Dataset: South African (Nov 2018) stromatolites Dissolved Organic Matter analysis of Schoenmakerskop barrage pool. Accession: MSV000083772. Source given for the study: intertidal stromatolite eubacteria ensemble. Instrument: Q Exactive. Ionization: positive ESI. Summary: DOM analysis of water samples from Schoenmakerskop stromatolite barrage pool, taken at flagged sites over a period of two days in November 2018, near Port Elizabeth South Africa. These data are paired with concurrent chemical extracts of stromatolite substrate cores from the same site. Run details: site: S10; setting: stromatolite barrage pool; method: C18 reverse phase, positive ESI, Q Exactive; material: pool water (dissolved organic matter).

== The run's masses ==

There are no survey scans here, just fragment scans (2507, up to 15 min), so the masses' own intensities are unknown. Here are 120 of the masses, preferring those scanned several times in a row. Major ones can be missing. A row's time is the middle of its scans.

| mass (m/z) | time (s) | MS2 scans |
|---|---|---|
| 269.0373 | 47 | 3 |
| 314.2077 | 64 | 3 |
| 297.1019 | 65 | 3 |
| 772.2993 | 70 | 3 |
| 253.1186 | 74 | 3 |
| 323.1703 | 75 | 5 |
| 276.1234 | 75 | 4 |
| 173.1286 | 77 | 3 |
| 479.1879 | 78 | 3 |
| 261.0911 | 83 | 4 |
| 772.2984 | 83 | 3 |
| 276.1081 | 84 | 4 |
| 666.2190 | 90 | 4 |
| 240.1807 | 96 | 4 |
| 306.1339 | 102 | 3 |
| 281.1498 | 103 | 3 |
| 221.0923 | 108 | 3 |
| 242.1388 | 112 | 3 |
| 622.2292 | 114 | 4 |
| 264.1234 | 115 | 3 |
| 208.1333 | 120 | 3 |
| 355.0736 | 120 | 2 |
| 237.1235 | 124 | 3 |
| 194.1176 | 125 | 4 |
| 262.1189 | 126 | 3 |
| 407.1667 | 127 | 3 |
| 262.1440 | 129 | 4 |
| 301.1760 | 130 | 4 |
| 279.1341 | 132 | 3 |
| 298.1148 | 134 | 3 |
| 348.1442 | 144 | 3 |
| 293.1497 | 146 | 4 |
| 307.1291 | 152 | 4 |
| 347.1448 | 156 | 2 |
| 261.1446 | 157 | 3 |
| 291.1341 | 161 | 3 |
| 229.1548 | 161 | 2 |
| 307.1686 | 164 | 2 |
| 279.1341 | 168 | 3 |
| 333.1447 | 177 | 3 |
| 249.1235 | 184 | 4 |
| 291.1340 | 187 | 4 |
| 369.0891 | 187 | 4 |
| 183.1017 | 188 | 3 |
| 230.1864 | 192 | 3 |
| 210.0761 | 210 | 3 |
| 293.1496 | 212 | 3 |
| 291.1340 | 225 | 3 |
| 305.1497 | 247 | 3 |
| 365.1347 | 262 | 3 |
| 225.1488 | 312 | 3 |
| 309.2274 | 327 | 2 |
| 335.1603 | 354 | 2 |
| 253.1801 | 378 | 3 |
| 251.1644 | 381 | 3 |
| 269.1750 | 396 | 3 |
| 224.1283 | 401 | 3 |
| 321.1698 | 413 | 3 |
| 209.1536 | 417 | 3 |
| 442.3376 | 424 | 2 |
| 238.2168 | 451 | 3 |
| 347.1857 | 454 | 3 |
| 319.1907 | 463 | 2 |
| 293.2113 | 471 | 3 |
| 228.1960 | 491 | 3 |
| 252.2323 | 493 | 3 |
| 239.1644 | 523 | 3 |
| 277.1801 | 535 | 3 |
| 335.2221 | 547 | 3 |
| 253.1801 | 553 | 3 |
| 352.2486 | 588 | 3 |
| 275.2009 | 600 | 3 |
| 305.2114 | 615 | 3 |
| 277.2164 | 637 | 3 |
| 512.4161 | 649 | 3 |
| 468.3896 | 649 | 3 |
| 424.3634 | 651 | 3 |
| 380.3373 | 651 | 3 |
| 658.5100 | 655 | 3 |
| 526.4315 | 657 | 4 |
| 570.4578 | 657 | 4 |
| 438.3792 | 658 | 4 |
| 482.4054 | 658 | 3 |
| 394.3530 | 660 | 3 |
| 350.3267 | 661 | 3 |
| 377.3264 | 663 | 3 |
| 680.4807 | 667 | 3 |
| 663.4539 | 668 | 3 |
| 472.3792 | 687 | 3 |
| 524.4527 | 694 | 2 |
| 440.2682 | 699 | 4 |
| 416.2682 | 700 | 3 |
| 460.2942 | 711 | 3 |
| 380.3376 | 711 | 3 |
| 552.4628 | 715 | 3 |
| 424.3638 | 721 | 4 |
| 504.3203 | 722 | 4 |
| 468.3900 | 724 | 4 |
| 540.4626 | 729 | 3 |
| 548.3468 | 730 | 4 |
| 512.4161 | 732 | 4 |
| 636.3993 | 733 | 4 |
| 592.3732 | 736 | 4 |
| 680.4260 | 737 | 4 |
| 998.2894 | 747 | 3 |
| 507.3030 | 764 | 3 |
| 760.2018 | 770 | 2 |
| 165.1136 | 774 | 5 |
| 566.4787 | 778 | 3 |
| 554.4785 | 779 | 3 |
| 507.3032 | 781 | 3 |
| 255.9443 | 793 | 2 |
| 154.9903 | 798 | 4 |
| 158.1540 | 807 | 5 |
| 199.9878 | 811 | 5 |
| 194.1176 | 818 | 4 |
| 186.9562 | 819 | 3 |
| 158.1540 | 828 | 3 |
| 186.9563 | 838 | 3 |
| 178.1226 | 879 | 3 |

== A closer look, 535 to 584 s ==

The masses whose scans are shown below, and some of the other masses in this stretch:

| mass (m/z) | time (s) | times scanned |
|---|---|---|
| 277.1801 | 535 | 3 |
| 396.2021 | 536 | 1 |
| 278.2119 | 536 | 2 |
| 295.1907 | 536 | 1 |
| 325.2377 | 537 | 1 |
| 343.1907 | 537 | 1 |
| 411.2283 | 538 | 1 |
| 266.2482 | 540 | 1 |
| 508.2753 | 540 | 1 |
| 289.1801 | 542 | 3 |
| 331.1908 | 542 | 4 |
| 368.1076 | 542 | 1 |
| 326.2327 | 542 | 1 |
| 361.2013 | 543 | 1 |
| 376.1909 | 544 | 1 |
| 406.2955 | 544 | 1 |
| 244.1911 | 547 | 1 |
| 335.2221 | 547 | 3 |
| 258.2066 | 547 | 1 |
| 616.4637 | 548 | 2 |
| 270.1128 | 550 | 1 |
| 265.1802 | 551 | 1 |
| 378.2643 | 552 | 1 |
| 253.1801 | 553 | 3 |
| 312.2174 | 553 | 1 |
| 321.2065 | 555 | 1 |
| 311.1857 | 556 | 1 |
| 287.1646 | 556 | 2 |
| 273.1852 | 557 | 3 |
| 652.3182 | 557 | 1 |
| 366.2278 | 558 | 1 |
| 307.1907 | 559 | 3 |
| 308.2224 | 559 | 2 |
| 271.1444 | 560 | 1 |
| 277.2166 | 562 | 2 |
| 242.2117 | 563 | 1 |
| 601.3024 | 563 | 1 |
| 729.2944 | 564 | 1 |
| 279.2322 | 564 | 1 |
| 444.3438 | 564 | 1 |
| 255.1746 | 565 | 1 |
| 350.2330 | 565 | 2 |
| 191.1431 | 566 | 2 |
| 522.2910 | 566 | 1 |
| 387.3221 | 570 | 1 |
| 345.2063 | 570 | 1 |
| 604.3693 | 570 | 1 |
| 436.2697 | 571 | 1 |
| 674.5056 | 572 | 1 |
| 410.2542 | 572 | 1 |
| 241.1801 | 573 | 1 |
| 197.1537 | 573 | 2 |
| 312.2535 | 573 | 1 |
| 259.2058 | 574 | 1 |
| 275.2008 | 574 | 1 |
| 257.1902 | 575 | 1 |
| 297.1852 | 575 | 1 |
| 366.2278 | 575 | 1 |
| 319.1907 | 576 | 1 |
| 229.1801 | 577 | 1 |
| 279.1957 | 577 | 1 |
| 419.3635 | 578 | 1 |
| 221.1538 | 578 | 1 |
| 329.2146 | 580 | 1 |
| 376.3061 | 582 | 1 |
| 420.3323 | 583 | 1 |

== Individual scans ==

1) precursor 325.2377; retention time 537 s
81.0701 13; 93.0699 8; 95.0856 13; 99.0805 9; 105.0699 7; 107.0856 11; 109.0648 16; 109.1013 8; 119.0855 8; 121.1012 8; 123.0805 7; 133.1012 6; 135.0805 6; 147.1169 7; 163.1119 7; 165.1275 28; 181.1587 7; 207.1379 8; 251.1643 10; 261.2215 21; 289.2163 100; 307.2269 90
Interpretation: C19H33O4+; most likely C19H32O4 as [M+H]+. No structure assigned.
Peaks: 81.0701: C6H9+ | 93.0699: C7H9+ | 95.0856: C7H11+ | 99.0805: C6H11O+ | 105.0699: C8H9+ | 107.0856: C8H11+ | 109.0648: C7H9O+ | 109.1013: C8H13+ | 119.0855: C9H11+ | 123.0805: C8H11O+ | 133.1012: C10H13+ | 135.0805: C9H11O+ | 147.1169: C11H15+ | 163.1119: C11H15O+ | 165.1275: C11H17O+ | 181.1587: C12H21O+ | 207.1379: C13H19O2+ | 251.1643: C15H23O3+ loss of C4H10O | 261.2215: C18H29O+ loss of CH2O2 + H2O | 289.2163: C19H29O2+ loss of 2 H2O | 307.2269: C19H31O3+ loss of H2O

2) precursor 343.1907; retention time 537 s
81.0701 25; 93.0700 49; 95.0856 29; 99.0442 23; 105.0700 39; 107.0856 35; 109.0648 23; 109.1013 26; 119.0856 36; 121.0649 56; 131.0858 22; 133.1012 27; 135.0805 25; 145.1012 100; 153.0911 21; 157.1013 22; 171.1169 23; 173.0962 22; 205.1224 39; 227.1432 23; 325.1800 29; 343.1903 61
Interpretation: The ion is C21H27O4+.
Peaks: 81.0701: C6H9+ | 93.0700: C7H9+ | 95.0856: C7H11+ | 99.0442: C5H7O2+ | 105.0700: C8H9+ | 107.0856: C8H11+ | 109.0648: C7H9O+ | 109.1013: C8H13+ | 119.0856: C9H11+ | 121.0649: C8H9O+ | 131.0858: C10H11+ | 133.1012: C10H13+ | 135.0805: C9H11O+ | 145.1012: C11H13+ | 153.0911: C9H13O2+ | 157.1013: C12H13+ | 171.1169: C13H15+ | 173.0962: C12H13O+ | 205.1224: C13H17O2+ | 227.1432: C16H19O+ | 325.1800: C21H25O3+ loss of H2O | 343.1903: C21H27O4+ (precursor)

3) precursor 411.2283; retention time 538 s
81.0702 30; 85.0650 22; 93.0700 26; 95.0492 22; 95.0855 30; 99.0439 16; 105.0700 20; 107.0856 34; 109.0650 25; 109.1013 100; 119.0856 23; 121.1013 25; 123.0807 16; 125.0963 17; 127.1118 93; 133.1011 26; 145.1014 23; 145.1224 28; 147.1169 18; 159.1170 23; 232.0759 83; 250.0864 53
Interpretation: Formula candidates: C24H31N2O4+ 0.80. The first would be C24H30N2O4 as [M+H]+. Assuming C24H31N2O4+: peaks explained: 250.0864 C16H12NO2+, 159.1170 C12H15+, 147.1169 C11H15+, 145.1224 C8H17O2+, 145.1014 C11H13+, 133.1011 C10H13+, 127.1118 C8H15O+, 125.0963 C8H13O+, 123.0807 C8H11O+, 119.0856 C9H11+, 109.1013 C8H13+, 109.0650 C7H9O+, 107.0856 C8H11+, 105.0700 C8H9+, 99.0439 C5H7O2+, 95.0855 C7H11+, 95.0492 C6H7O+, 93.0700 C7H9+, 85.0650 C5H9O+, 81.0702 C6H9+.

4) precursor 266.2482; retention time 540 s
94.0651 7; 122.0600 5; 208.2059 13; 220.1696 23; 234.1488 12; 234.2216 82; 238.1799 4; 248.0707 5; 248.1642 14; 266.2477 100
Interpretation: Precursor loses CH4O to 234.2216. Small ions: 94.0651 C6H8N+. Formula candidates: C17H32NO+ 0.27.

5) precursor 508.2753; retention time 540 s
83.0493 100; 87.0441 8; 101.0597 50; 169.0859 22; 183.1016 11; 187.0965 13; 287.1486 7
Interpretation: C23H42NO11+; most likely C23H38O11 as [M+NH4]+. No structure assigned.
Peaks: 83.0493: C5H7O+ | 87.0441: C4H7O2+ | 101.0597: C5H9O2+ | 169.0859: C9H13O3+ | 183.1016: C10H15O3+ | 187.0965: C9H15O4+ | 287.1486: C14H23O6+

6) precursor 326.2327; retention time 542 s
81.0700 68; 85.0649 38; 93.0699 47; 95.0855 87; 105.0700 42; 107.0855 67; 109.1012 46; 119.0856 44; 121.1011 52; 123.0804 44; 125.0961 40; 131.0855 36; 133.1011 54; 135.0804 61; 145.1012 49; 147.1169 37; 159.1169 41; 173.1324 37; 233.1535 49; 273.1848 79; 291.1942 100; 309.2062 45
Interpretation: C18H32NO4+; most likely C18H28O4 as [M+NH4]+. No structure assigned.
Peaks: 81.0700: C6H9+ | 85.0649: C5H9O+ | 93.0699: C7H9+ | 95.0855: C7H11+ | 105.0700: C8H9+ | 107.0855: C8H11+ | 109.1012: C8H13+ | 119.0856: C9H11+ | 123.0804: C8H11O+ | 125.0961: C8H13O+ | 131.0855: C10H11+ | 133.1011: C10H13+ | 135.0804: C9H11O+ | 145.1012: C11H13+ | 147.1169: C11H15+ | 159.1169: C12H15+ | 173.1324: C13H17+ | 233.1535: C15H21O2+ | 273.1848: C18H25O2+ loss of 2 H2O + NH3 | 309.2062: C18H29O4+ loss of NH3

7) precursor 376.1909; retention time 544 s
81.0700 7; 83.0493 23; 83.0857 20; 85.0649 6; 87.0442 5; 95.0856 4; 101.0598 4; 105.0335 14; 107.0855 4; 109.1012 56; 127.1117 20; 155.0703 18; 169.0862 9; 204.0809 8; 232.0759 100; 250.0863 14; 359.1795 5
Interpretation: C24H26NO3+; most likely C24H25NO3 as [M+H]+. No structure assigned.
Peaks: 81.0700: C6H9+ | 83.0493: C5H7O+ | 83.0857: C6H11+ | 85.0649: C5H9O+ | 87.0442: C4H7O2+ | 95.0856: C7H11+ | 101.0598: C5H9O2+ | 105.0335: C7H5O+ | 107.0855: C8H11+ | 109.1012: C8H13+ | 127.1117: C8H15O+ | 155.0703: C8H11O3+ | 169.0862: C9H13O3+ | 204.0809: C15H10N+ | 232.0759: C16H10NO+ | 250.0863: C16H12NO2+

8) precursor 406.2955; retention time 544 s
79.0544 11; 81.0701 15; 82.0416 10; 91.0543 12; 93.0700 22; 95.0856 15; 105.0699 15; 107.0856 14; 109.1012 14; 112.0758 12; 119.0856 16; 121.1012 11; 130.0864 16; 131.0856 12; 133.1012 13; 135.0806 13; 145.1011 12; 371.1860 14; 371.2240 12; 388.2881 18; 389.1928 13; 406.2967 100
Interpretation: The ion is C24H40NO4+.
Peaks: 79.0544: C6H7+ | 81.0701: C6H9+ | 91.0543: C7H7+ | 93.0700: C7H9+ | 95.0856: C7H11+ | 105.0699: C8H9+ | 107.0856: C8H11+ | 109.1012: C8H13+ | 119.0856: C9H11+ | 131.0856: C10H11+ | 133.1012: C10H13+ | 135.0806: C9H11O+ | 145.1011: C11H13+ | 406.2967: C24H40NO4+ (precursor)

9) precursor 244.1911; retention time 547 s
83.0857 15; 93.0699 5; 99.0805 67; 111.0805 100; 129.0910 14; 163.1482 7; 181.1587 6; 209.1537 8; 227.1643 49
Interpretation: The ion is C13H26NO3+.
Peaks: 83.0857: C6H11+ | 93.0699: C7H9+ | 99.0805: C6H11O+ | 111.0805: C7H11O+ | 129.0910: C7H13O2+ | 163.1482: C12H19+ | 181.1587: C12H21O+ loss of CH5NO2 | 209.1537: C13H21O2+ loss of H2O + NH3 | 227.1643: C13H23O3+ loss of NH3

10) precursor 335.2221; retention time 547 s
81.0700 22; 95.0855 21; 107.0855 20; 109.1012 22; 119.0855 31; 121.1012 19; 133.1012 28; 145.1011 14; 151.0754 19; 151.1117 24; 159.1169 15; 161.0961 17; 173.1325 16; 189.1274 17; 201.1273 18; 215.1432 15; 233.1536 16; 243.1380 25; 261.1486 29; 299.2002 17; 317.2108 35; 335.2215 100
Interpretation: The ion is C20H31O4+.
Peaks: 81.0700: C6H9+ | 95.0855: C7H11+ | 107.0855: C8H11+ | 109.1012: C8H13+ | 119.0855: C9H11+ | 133.1012: C10H13+ | 145.1011: C11H13+ | 151.0754: C9H11O2+ | 151.1117: C10H15O+ | 159.1169: C12H15+ | 161.0961: C11H13O+ | 173.1325: C13H17+ | 189.1274: C13H17O+ | 201.1273: C14H17O+ | 215.1432: C15H19O+ | 233.1536: C15H21O2+ | 261.1486: C16H21O3+ loss of C4H10O | 299.2002: C20H27O2+ loss of 2 H2O | 317.2108: C20H29O3+ loss of H2O | 335.2215: C20H31O4+ (precursor)

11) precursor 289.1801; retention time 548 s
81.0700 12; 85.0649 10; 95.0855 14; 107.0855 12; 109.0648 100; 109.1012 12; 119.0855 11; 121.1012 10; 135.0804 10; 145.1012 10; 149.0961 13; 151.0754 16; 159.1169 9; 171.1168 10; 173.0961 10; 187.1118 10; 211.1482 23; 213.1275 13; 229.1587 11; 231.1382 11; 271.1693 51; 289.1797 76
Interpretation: The ion is C18H25O3+.
Peaks: 81.0700: C6H9+ | 85.0649: C5H9O+ | 95.0855: C7H11+ | 107.0855: C8H11+ | 109.0648: C7H9O+ | 109.1012: C8H13+ | 119.0855: C9H11+ | 135.0804: C9H11O+ | 145.1012: C11H13+ | 149.0961: C10H13O+ | 151.0754: C9H11O2+ | 159.1169: C12H15+ | 171.1168: C13H15+ | 173.0961: C12H13O+ | 187.1118: C13H15O+ | 211.1482: C16H19+ loss of C2H6O3 | 213.1275: C15H17O+ loss of C3H8O2 | 229.1587: C16H21O+ loss of C2H4O2 | 231.1382: C15H19O2+ loss of C3H6O | 271.1693: C18H23O2+ loss of H2O | 289.1797: C18H25O3+ (precursor)

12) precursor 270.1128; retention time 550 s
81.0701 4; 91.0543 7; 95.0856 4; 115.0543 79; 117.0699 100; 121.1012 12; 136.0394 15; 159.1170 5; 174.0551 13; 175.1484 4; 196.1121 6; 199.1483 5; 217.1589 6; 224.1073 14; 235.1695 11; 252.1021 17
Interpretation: C16H16NO3+; most likely C16H15NO3 as [M+H]+. No structure assigned.
Peaks: 81.0701: C6H9+ | 91.0543: C7H7+ | 95.0856: C7H11+ | 115.0543: C9H7+ | 117.0699: C9H9+ | 136.0394: C7H6NO2+ | 174.0551: C10H8NO2+ loss of C6H8O | 196.1121: C14H14N+ loss of C2H2O3 | 224.1073: C15H14NO+ loss of CH2O2 | 252.1021: C16H14NO2+ loss of H2O
Candidates for C16H15NO3 [M+H]+, with the chance of each: 0.07 [(E)-3-phenylprop-2-enyl] 5-amino-2-hydroxybenzoate, Nc1ccc(O)c(C(=O)OCC=Cc2ccccc2)c1 | 0.04 Nc1ccc(OCC2Cc3ccccc32)c(C(=O)O)c1 | 0.89 none of these

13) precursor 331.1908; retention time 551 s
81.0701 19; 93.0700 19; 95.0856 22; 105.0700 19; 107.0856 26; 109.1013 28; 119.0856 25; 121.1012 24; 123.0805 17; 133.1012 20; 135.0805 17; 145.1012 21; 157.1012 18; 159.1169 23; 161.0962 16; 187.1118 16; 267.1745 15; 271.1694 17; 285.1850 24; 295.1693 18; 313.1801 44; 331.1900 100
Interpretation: The ion is C20H27O4+.
Peaks: 81.0701: C6H9+ | 93.0700: C7H9+ | 95.0856: C7H11+ | 105.0700: C8H9+ | 107.0856: C8H11+ | 109.1013: C8H13+ | 119.0856: C9H11+ | 123.0805: C8H11O+ | 133.1012: C10H13+ | 135.0805: C9H11O+ | 145.1012: C11H13+ | 157.1012: C12H13+ | 159.1169: C12H15+ | 161.0962: C11H13O+ | 187.1118: C13H15O+ | 267.1745: C19H23O+ loss of CH2O2 + H2O | 271.1694: C18H23O2+ loss of C2H4O2 | 285.1850: C19H25O2+ loss of CH2O2 | 295.1693: C20H23O2+ loss of 2 H2O | 313.1801: C20H25O3+ loss of H2O | 331.1900: C20H27O4+ (precursor)

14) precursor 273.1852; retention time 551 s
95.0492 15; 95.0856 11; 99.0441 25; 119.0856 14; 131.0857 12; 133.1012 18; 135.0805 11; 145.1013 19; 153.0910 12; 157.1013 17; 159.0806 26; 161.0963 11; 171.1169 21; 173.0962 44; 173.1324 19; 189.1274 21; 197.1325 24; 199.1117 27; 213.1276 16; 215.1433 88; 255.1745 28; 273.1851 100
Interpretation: The ion is C18H25O2+.
Peaks: 95.0492: C6H7O+ | 95.0856: C7H11+ | 99.0441: C5H7O2+ | 119.0856: C9H11+ | 131.0857: C10H11+ | 133.1012: C10H13+ | 135.0805: C9H11O+ | 145.1013: C11H13+ | 153.0910: C9H13O2+ | 157.1013: C12H13+ | 159.0806: C11H11O+ | 161.0963: C11H13O+ | 171.1169: C13H15+ | 173.0962: C12H13O+ | 173.1324: C13H17+ | 189.1274: C13H17O+ loss of C5H8O | 197.1325: C15H17+ loss of C3H8O2 | 199.1117: C14H15O+ loss of C4H10O | 213.1276: C15H17O+ loss of C3H8O | 215.1433: C15H19O+ loss of C3H6O | 255.1745: C18H23O+ loss of H2O | 273.1851: C18H25O2+ (precursor)

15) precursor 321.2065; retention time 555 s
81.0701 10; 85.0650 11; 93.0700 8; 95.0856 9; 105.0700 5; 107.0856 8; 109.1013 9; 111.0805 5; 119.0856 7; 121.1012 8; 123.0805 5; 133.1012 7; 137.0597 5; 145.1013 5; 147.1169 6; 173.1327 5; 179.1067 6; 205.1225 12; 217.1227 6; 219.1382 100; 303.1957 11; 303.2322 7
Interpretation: C19H29O4+; most likely C19H28O4 as [M+H]+. No structure assigned. This scan alone may not settle the call.
Peaks: 81.0701: C6H9+ | 85.0650: C5H9O+ | 93.0700: C7H9+ | 95.0856: C7H11+ | 105.0700: C8H9+ | 107.0856: C8H11+ | 109.1013: C8H13+ | 111.0805: C7H11O+ | 119.0856: C9H11+ | 123.0805: C8H11O+ | 133.1012: C10H13+ | 137.0597: C8H9O2+ | 145.1013: C11H13+ | 147.1169: C11H15+ | 173.1327: C13H17+ | 179.1067: C11H15O2+ | 205.1225: C13H17O2+ | 217.1227: C14H17O2+ | 219.1382: C14H19O2+ | 303.1957: C19H27O3+ loss of H2O

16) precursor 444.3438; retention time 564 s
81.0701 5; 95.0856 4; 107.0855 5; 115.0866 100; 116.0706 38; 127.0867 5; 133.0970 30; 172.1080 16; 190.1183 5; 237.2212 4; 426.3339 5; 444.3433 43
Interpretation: C23H46N3O5+; most likely C23H45N3O5 as [M+H]+. No structure assigned.
Peaks: 81.0701: C6H9+ | 95.0856: C7H11+ | 107.0855: C8H11+ | 115.0866: C5H11N2O+ | 116.0706: C5H10NO2+ | 127.0867: C6H11N2O+ | 133.0970: C5H13N2O2+ | 172.1080: C7H14N3O2+ | 190.1183: C7H16N3O3+ | 237.2212: C16H29O+ | 426.3339: C23H44N3O4+ loss of H2O | 444.3433: C23H46N3O5+ (precursor)
Candidates for C23H45N3O5 [M+H]+, with the chance of each: 0.21 CCCCCCCCCCCCCC(O)CC(=O)NCC(=O)NC(CCCN)C(=O)O (in silico) | 0.79 none of these

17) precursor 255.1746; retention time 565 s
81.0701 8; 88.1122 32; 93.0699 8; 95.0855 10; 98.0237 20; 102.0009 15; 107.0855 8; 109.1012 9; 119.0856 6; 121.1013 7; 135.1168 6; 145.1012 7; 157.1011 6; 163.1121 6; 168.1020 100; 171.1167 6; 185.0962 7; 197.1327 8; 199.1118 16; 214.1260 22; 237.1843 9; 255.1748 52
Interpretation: Best ion formula, uncertain: C18H23O+. Some main peaks are unassigned, so the spectrum may be mixed.

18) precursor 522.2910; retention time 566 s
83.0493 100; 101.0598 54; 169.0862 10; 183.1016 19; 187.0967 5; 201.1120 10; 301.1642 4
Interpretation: C24H44NO11+; most likely C24H40O11 as [M+NH4]+. No structure assigned.
Peaks: 83.0493: C5H7O+ | 101.0598: C5H9O2+ | 169.0862: C9H13O3+ | 183.1016: C10H15O3+ | 187.0967: C9H15O4+ | 201.1120: C10H17O4+ | 301.1642: C15H25O6+

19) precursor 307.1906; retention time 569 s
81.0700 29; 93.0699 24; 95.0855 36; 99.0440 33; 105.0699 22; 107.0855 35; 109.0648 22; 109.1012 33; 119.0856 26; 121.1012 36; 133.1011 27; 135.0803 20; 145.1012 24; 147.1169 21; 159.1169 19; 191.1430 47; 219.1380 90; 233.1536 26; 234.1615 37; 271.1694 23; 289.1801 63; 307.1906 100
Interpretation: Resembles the [M+H]+ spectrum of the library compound (CC(C(=O)O)=C1CCC2(C)CCC(=O)C(C)C2C1=O, m/z 265.1434); the precursor differs by +C3H6. 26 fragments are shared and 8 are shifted. That gives C18H26O4 ([M+H]+). The formula is firmer than the structure.
Peaks: 81.0700: C6H9+ | 93.0699: C7H9+ | 95.0855: C7H11+ | 105.0699: C8H9+ | 107.0855: C8H11+ | 109.0648: C7H9O+ | 119.0856: C9H11+ | 133.1011: C10H13+ | 135.0803: C9H11O+ | 145.1012: C11H13+ | 147.1169: C11H15+ | 159.1169: C12H15+ | 191.1430: C13H19O+ | 219.1380: C14H19O2+ loss of C4H8O2 | 233.1536: C15H21O2+ loss of C3H6O2 | 271.1694: C18H23O2+ loss of 2 H2O | 289.1801: C18H25O3+ loss of H2O | 307.1906: C18H27O4+ (precursor)

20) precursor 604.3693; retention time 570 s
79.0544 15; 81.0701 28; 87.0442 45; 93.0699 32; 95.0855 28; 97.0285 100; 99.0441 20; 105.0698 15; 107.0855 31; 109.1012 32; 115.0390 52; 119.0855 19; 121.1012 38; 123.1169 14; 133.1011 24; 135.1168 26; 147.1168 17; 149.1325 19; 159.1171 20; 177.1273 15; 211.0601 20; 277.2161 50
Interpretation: Best ion formula, uncertain: C30H54NO11+.
Peaks: 79.0544: C6H7+ | 81.0701: C6H9+ | 87.0442: C4H7O2+ | 93.0699: C7H9+ | 95.0855: C7H11+ | 97.0285: C5H5O2+ | 99.0441: C5H7O2+ | 105.0698: C8H9+ | 107.0855: C8H11+ | 109.1012: C8H13+ | 115.0390: C5H7O3+ | 119.0855: C9H11+ | 123.1169: C9H15+ | 133.1011: C10H13+ | 135.1168: C10H15+ | 147.1168: C11H15+ | 149.1325: C11H17+ | 159.1171: C12H15+ | 177.1273: C12H17O+ | 211.0601: C10H11O5+ | 277.2161: C18H29O2+

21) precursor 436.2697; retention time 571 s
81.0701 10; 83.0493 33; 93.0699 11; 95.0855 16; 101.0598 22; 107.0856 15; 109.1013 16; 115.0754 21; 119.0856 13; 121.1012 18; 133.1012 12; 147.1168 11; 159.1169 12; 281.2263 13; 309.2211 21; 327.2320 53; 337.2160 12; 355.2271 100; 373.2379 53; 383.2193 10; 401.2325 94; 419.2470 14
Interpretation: C24H38NO6+; most likely C24H34O6 as [M+NH4]+. No structure assigned.
Peaks: 81.0701: C6H9+ | 83.0493: C5H7O+ | 93.0699: C7H9+ | 95.0855: C7H11+ | 101.0598: C5H9O2+ | 107.0856: C8H11+ | 109.1013: C8H13+ | 115.0754: C6H11O2+ | 119.0856: C9H11+ | 133.1012: C10H13+ | 147.1168: C11H15+ | 159.1169: C12H15+ | 281.2263: C21H29+ | 309.2211: C22H29O+ | 327.2320: C22H31O2+ | 337.2160: C23H29O2+ | 355.2271: C23H31O3+ | 373.2379: C23H33O4+ loss of CH5NO2 | 401.2325: C24H33O5+ loss of H2O + NH3
Candidates for C24H34O6 [M+NH4]+, with the chance of each: 0.36 CC(C)C1=CC23CCC4C(C)(C(=O)O)CCCC4(C)C2CC1C(C(=O)O)C3C(=O)O | 0.06 CC(C)C1=CC23CCC4C(C)(C(=O)O)CCCC4(C)C2CC1C(OC=O)C3C(=O)O | 0.04 CC(C)C12C=C3C(CC4C(C)(C(=O)O)CCCC4(C)C3CC1)C(C(=O)O)C2C(=O)O | 0.54 none of these

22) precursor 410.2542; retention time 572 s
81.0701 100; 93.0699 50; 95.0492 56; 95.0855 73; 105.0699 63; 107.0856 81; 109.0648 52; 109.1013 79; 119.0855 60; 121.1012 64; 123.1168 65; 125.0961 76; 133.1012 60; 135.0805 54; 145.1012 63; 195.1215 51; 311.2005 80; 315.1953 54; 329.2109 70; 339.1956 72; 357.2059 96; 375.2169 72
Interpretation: The ion is C22H36NO6+.
Peaks: 81.0701: C6H9+ | 93.0699: C7H9+ | 95.0492: C6H7O+ | 95.0855: C7H11+ | 105.0699: C8H9+ | 107.0856: C8H11+ | 109.0648: C7H9O+ | 109.1013: C8H13+ | 119.0855: C9H11+ | 123.1168: C9H15+ | 125.0961: C8H13O+ | 133.1012: C10H13+ | 135.0805: C9H11O+ | 145.1012: C11H13+ | 311.2005: C21H27O2+ | 315.1953: C20H27O3+ | 329.2109: C21H29O3+ | 339.1956: C22H27O3+ | 357.2059: C22H29O4+ loss of 2 H2O + NH3 | 375.2169: C22H31O5+ loss of H2O + NH3

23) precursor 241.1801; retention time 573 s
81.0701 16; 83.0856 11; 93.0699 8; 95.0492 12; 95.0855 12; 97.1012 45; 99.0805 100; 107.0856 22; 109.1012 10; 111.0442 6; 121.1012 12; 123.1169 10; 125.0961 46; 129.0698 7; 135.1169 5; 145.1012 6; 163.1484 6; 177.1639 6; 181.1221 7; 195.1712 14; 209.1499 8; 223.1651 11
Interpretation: The ion is C14H25O3+.
Peaks: 81.0701: C6H9+ | 83.0856: C6H11+ | 93.0699: C7H9+ | 95.0492: C6H7O+ | 95.0855: C7H11+ | 97.1012: C7H13+ | 99.0805: C6H11O+ | 107.0856: C8H11+ | 109.1012: C8H13+ | 111.0442: C6H7O2+ | 123.1169: C9H15+ | 125.0961: C8H13O+ | 129.0698: C10H9+ | 135.1169: C10H15+ | 145.1012: C11H13+ | 163.1484: C12H19+ loss of C2H6O3 | 177.1639: C13H21+ loss of CH2O2 + H2O | 181.1221: C11H17O2+ loss of C3H8O

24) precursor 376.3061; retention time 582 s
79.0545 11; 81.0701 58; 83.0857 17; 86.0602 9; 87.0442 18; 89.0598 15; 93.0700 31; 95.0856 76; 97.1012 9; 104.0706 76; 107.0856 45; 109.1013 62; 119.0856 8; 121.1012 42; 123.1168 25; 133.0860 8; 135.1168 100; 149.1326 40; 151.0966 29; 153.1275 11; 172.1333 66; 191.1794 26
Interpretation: Best ion formula, uncertain: C20H42NO5+.
Peaks: 79.0545: C6H7+ | 81.0701: C6H9+ | 83.0857: C6H11+ | 87.0442: C4H7O2+ | 93.0700: C7H9+ | 95.0856: C7H11+ | 97.1012: C7H13+ | 107.0856: C8H11+ | 109.1013: C8H13+ | 119.0856: C9H11+ | 123.1168: C9H15+ | 135.1168: C10H15+ | 149.1326: C11H17+ | 151.0966: C6H15O4+ | 153.1275: C10H17O+ | 172.1333: C9H18NO2+ | 191.1794: C14H23+

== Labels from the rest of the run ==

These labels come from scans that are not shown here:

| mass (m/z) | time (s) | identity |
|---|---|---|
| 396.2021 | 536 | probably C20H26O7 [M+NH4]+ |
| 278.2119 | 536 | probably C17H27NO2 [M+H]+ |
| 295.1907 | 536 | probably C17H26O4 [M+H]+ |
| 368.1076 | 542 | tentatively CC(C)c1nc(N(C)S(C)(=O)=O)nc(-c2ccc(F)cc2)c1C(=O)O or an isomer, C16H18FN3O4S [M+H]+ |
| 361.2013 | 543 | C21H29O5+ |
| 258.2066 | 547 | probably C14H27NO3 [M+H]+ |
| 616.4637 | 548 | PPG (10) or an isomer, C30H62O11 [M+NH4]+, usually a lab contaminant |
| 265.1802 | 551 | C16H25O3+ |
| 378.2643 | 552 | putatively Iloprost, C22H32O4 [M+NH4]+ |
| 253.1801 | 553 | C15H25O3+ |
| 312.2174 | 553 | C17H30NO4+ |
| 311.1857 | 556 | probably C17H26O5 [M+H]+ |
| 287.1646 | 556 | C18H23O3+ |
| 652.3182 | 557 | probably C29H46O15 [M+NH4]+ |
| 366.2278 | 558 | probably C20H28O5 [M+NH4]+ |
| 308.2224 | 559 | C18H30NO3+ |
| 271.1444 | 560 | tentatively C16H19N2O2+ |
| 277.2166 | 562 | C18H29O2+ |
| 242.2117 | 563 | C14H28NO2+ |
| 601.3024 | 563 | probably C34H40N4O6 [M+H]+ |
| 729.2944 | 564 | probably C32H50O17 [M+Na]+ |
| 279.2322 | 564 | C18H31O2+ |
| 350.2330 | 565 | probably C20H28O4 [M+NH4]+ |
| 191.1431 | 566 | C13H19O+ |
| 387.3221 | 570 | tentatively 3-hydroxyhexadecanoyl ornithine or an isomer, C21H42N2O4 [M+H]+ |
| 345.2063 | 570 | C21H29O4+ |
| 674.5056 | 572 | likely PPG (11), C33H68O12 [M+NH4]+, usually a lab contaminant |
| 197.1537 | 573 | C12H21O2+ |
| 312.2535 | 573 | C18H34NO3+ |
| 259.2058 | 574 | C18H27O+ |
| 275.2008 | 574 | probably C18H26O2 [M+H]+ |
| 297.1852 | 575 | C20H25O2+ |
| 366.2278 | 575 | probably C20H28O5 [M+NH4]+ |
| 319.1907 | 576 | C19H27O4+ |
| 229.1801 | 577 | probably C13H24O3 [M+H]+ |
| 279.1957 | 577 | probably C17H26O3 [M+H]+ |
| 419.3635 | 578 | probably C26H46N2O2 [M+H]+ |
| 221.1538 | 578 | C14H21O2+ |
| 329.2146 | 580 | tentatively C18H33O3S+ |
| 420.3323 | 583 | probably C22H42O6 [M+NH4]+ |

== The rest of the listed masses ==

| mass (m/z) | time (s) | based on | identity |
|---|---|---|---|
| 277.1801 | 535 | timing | probably [M+H-H2O]+ of the molecule that gives 295.1907 (C17H26O4) |
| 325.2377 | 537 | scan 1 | probably C19H32O4 [M+H]+ |
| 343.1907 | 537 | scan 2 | C21H27O4+ |
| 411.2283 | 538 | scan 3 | unlabelled |
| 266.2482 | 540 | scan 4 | unlabelled |
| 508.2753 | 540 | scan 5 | probably C23H38O11 [M+NH4]+ |
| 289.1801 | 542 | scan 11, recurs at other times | C18H25O3+ (perhaps background, or a peak's tail) |
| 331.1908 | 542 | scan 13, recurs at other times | C20H27O4+ (perhaps background, or a peak's tail) |
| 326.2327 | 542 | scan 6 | probably C18H28O4 [M+NH4]+ |
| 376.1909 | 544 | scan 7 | probably C24H25NO3 [M+H]+ |
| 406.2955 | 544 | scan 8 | C24H40NO4+ |
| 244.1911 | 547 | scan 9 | C13H26NO3+ |
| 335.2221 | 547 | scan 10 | C20H31O4+ |
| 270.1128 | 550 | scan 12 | probably C16H15NO3 [M+H]+ |
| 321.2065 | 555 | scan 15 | probably C19H28O4 [M+H]+ |
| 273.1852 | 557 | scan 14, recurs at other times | C18H25O2+ (perhaps background, or a peak's tail) |
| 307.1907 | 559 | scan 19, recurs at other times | probably C18H26O4 [M+H]+ (perhaps background, or a peak's tail) |
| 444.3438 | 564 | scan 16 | probably C23H45N3O5 [M+H]+ |
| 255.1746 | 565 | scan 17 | tentatively C18H23O+ (the spectrum may be mixed) |
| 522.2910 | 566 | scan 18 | probably C24H40O11 [M+NH4]+ |
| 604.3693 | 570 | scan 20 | tentatively C30H54NO11+ |
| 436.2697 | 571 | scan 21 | probably C24H34O6 [M+NH4]+ |
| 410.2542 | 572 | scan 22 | C22H36NO6+ |
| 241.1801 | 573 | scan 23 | C14H25O3+ |
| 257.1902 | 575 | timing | probably [M+H-H2O]+ of the molecule that gives 275.2008 (C18H26O2) |
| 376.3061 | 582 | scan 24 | tentatively C20H42NO5+ |

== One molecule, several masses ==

- At 536 s, 2 masses probably come from one molecule, C17H26O4: 295.1907 [M+H]+ and 277.1801 [M+H-H2O]+.
- At 574 s, 2 masses probably come from one molecule, C18H26O2: 275.2008 [M+H]+ and 257.1902 [M+H-H2O]+.